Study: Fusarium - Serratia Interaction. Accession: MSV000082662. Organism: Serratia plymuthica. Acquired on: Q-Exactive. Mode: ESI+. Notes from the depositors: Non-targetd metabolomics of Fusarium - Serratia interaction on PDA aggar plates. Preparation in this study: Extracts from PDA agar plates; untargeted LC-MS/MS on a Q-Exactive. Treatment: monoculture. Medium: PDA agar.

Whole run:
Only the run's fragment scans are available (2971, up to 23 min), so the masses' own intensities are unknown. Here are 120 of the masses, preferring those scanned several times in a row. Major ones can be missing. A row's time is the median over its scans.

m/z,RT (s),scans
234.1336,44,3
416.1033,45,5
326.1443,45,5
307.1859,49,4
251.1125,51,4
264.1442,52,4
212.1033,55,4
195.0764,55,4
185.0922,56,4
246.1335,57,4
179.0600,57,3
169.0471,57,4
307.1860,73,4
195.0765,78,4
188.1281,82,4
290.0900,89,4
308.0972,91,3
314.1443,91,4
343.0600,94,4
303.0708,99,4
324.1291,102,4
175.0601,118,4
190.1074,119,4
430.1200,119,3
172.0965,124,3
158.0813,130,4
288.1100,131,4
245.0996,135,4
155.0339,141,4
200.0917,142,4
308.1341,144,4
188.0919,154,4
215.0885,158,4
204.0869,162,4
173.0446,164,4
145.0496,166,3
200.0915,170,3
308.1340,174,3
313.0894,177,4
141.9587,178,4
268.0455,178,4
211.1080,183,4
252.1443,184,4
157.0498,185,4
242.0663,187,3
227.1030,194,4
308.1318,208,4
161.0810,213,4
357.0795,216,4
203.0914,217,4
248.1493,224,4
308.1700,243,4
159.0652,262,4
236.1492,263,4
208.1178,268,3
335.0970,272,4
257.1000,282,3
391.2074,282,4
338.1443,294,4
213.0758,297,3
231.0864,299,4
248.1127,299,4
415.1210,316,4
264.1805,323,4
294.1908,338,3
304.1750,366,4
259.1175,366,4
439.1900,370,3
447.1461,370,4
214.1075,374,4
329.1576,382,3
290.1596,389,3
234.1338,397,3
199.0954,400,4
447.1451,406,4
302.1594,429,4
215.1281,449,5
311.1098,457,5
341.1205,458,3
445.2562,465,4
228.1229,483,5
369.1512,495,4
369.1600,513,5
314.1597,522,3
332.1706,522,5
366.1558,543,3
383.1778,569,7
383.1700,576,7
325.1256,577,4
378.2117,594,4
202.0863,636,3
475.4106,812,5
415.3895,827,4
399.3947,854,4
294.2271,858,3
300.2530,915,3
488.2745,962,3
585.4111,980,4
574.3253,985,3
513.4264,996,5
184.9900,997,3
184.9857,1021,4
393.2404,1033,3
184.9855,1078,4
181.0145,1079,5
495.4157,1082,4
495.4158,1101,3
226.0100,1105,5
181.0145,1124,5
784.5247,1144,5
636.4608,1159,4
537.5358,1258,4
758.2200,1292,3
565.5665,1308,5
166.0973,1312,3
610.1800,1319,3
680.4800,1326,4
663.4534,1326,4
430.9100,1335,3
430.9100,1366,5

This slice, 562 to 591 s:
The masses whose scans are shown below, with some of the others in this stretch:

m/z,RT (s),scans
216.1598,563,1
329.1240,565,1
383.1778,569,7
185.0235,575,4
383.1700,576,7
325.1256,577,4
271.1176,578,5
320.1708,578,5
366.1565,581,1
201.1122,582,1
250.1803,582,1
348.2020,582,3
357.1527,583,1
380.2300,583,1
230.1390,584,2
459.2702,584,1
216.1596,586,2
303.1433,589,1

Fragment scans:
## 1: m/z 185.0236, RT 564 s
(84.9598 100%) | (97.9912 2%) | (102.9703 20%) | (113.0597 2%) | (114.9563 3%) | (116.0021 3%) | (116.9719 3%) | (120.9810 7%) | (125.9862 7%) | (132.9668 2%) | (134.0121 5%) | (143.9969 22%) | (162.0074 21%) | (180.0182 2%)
Reads as calcium adduct ion (CaC5H9N2O3+).

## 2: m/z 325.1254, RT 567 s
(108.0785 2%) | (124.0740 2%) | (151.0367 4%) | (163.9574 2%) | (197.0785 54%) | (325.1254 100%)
Composition C14H22NaO7+; not identified further.
Peak assignments:
- 325.1254: precursor
- 197.0785: C8H14NaO4+
- 151.0367: C6H8NaO3+
Structure candidates for C14H22O7 [M+Na]+, most likely first:
- Hydrolyzed cordybislactone, CC(CCC(O)C=CC(=O)O)OC(=O)C=CC(O)C(C)O (13%)
- other (87%)

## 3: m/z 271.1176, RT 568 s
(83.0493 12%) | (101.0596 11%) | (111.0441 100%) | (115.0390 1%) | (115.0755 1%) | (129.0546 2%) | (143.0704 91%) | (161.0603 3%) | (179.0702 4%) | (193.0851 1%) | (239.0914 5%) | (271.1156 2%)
Best ion formula, uncertain: C13H19O6+.
Peak assignments:
- 271.1156: precursor
- 239.0914: C12H15O5+ (CH4O lost)
- 143.0704: C7H11O3+
- 111.0441: C6H7O2+
- 101.0596: C5H9O2+
- 83.0493: C5H7O+

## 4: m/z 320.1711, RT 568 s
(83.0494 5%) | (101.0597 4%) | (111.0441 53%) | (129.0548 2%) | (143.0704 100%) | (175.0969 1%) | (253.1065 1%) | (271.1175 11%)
[M+NH4]+ of C14H22O7; best candidate, uncertain: 6-O-(6-methoxy-6-oxohexanoyl) 1-O-methyl hexanedioate, COC(=O)CCCCC(=O)OC(=O)CCCCC(=O)OC.
Peak assignments:
- 271.1175: C13H19O6+
- 143.0704: C7H11O3+
- 111.0441: C6H7O2+
- 101.0597: C5H9O2+
- 83.0494: C5H7O+
Structure candidates for C14H22O7 [M+NH4]+, most likely first:
- 6-O-(6-methoxy-6-oxohexanoyl) 1-O-methyl hexanedioate, COC(=O)CCCCC(=O)OC(=O)CCCCC(=O)OC (62%)
- 7-(6-carboxyhexanoyloxy)-7-oxoheptanoic acid, O=C(O)CCCCCC(=O)OC(=O)CCCCCC(=O)O (4%)
- other (34%)

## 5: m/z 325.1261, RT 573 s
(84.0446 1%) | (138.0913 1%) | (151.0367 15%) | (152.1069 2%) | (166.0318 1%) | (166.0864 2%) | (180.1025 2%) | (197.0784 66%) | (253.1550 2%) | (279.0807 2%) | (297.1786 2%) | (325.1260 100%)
Ion C14H22NaO7+, likely [M+Na]+ of C14H22O7; structure open.
Peak assignments:
- 325.1260: precursor
- 197.0784: C8H14NaO4+
- 151.0367: C6H8NaO3+
Structure candidates for C14H22O7 [M+Na]+, most likely first:
- Hydrolyzed cordybislactone, CC(CCC(O)C=CC(=O)O)OC(=O)C=CC(O)C(C)O (6%)
- CC(O)CCC(O)C=CC(=O)OC(C)C(O)C=CC(=O)O (in silico) (3%)
- CC1CC(O)C(O)CCC(=O)OC(C)C(O)C=CC(=O)O1 (in silico) (3%)
- other (88%)

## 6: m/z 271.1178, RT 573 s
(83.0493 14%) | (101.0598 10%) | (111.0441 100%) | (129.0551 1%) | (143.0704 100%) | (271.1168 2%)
Best ion formula, uncertain: C13H19O6+.
Peak assignments:
- 271.1168: precursor
- 143.0704: C7H11O3+
- 111.0441: C6H7O2+
- 101.0598: C5H9O2+
- 83.0493: C5H7O+

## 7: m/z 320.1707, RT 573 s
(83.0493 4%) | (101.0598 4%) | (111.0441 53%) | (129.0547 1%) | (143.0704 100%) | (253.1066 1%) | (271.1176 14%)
Composition C14H26NO7+; not identified further.
Peak assignments:
- 271.1176: C13H19O6+
- 143.0704: C7H11O3+
- 111.0441: C6H7O2+
- 83.0493: C5H7O+

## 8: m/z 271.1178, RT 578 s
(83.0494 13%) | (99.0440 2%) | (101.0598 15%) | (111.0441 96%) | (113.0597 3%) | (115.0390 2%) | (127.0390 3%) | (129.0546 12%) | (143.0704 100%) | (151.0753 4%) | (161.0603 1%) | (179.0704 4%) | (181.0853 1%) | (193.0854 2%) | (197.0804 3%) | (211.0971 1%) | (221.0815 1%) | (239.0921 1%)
Best ion formula, uncertain: C13H19O6+.
Peak assignments:
- 143.0704: C7H11O3+
- 129.0546: C6H9O3+
- 111.0441: C6H7O2+
- 101.0598: C5H9O2+
- 83.0494: C5H7O+

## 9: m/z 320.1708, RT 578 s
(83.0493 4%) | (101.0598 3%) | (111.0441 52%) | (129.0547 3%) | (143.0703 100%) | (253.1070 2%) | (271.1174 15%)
Composition C14H26NO7+; not identified further.
Peak assignments:
- 271.1174: C13H19O6+
- 143.0703: C7H11O3+
- 111.0441: C6H7O2+
- 83.0493: C5H7O+

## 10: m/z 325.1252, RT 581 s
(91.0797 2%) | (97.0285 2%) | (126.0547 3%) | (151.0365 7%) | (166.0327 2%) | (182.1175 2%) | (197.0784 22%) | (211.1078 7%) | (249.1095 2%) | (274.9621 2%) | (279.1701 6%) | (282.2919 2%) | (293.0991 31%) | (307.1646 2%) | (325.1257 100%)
Ion C14H22NaO7+, likely [M+Na]+ of C14H22O7; structure open.
Peak assignments:
- 325.1257: precursor
- 293.0991: C13H18NaO6+ (CH4O lost)
- 249.1095: C12H18NaO4+ (C2H4O3 lost)
- 197.0784: C8H14NaO4+
- 151.0365: C6H8NaO3+
- 97.0285: C5H5O2+

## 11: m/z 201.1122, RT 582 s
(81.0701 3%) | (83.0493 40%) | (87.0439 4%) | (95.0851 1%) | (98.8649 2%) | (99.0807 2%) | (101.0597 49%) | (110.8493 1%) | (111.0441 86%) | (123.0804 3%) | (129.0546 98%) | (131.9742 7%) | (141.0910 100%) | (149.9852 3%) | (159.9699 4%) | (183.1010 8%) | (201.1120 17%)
Composition C10H17O4+; not identified further.
Peak assignments:
- 201.1120: precursor
- 183.1010: C10H15O3+ (H2O lost)
- 141.0910: C8H13O2+ (C2H4O2 lost)
- 129.0546: C6H9O3+ (C4H8O lost)
- 111.0441: C6H7O2+ (C4H10O2 lost)
- 101.0597: C5H9O2+
- 83.0493: C5H7O+

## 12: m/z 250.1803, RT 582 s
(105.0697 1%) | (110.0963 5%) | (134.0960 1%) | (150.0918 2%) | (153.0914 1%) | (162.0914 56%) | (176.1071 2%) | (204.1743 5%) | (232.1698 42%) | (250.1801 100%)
Ion C15H24NO2+, likely [M+H]+ of C15H23NO2; structure open.
Peak assignments:
- 250.1801: precursor
- 232.1698: C15H22NO+ (H2O lost)
- 204.1743: C14H22N+ (CH2O2 lost)
- 162.0914: C10H12NO+ (C5H12O lost)
- 110.0963: C7H12N+

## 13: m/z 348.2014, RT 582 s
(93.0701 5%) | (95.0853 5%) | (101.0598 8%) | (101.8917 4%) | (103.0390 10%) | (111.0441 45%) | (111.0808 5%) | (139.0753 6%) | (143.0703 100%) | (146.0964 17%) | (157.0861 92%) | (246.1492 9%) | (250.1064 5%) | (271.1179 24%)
Ion C16H30NO7+, likely [M+NH4]+ of C16H26O7; structure open.
Peak assignments:
- 271.1179: C13H19O6+
- 250.1064: C13H16NO4+
- 246.1492: C15H20NO2+
- 157.0861: C8H13O3+
- 143.0703: C7H11O3+
- 139.0753: C8H11O2+
- 111.0808: C7H11O+
- 111.0441: C6H7O2+
- 103.0390: C4H7O3+
- 101.0598: C5H9O2+
- 95.0853: C7H11+
- 93.0701: C7H9+

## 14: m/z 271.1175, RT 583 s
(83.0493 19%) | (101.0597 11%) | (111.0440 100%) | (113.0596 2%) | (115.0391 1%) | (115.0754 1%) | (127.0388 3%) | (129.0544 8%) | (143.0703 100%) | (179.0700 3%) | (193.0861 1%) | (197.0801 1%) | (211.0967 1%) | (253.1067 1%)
Best ion formula, uncertain: C13H19O6+.
Peak assignments:
- 143.0703: C7H11O3+
- 129.0544: C6H9O3+
- 111.0440: C6H7O2+
- 101.0597: C5H9O2+
- 83.0493: C5H7O+

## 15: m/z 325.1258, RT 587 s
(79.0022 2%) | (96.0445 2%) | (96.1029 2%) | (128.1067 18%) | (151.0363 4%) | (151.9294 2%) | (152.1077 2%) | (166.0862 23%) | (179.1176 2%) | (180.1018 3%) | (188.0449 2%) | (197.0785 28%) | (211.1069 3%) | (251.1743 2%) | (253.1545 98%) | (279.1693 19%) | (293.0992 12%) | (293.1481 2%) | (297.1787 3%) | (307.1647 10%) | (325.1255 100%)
Composition C14H22NaO7+; not identified further. This scan alone may not settle the call.

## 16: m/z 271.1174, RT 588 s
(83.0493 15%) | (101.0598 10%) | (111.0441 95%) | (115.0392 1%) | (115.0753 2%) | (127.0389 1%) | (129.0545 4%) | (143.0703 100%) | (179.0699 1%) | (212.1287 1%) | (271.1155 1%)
Best ion formula, uncertain: C13H19O6+.
Peak assignments:
- 271.1155: precursor
- 143.0703: C7H11O3+
- 111.0441: C6H7O2+
- 101.0598: C5H9O2+
- 83.0493: C5H7O+

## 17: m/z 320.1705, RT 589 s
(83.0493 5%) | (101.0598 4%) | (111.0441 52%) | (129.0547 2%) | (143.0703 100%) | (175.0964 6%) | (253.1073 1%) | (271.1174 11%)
Composition C14H26NO7+; not identified further.
Peak assignments:
- 271.1174: C13H19O6+
- 175.0964: C8H15O4+
- 143.0703: C7H11O3+
- 111.0441: C6H7O2+
- 101.0598: C5H9O2+
- 83.0493: C5H7O+

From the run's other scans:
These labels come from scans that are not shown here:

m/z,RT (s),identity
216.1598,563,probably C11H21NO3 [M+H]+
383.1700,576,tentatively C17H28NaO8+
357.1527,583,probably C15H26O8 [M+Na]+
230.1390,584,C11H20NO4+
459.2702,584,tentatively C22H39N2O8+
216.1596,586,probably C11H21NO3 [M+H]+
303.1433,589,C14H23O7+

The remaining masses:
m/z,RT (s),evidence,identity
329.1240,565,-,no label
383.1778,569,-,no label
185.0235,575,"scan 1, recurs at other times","probably a calcium adduct ion (perhaps background, or a peak's tail)"
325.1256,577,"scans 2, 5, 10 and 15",probably C14H22O7 [M+Na]+
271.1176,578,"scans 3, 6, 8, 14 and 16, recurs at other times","tentatively C13H19O6+ (perhaps background, or a peak's tail)"
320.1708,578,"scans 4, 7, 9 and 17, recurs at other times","tentatively 6-O-(6-methoxy-6-oxohexanoyl) 1-O-methyl hexanedioate, C14H22O7 [M+NH4]+ (perhaps background, or a peak's tail)"
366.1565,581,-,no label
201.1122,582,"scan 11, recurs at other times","C10H17O4+ (perhaps background, or a peak's tail)"
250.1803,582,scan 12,probably C15H23NO2 [M+H]+
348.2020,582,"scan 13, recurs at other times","probably C16H26O7 [M+NH4]+ (perhaps background, or a peak's tail)"
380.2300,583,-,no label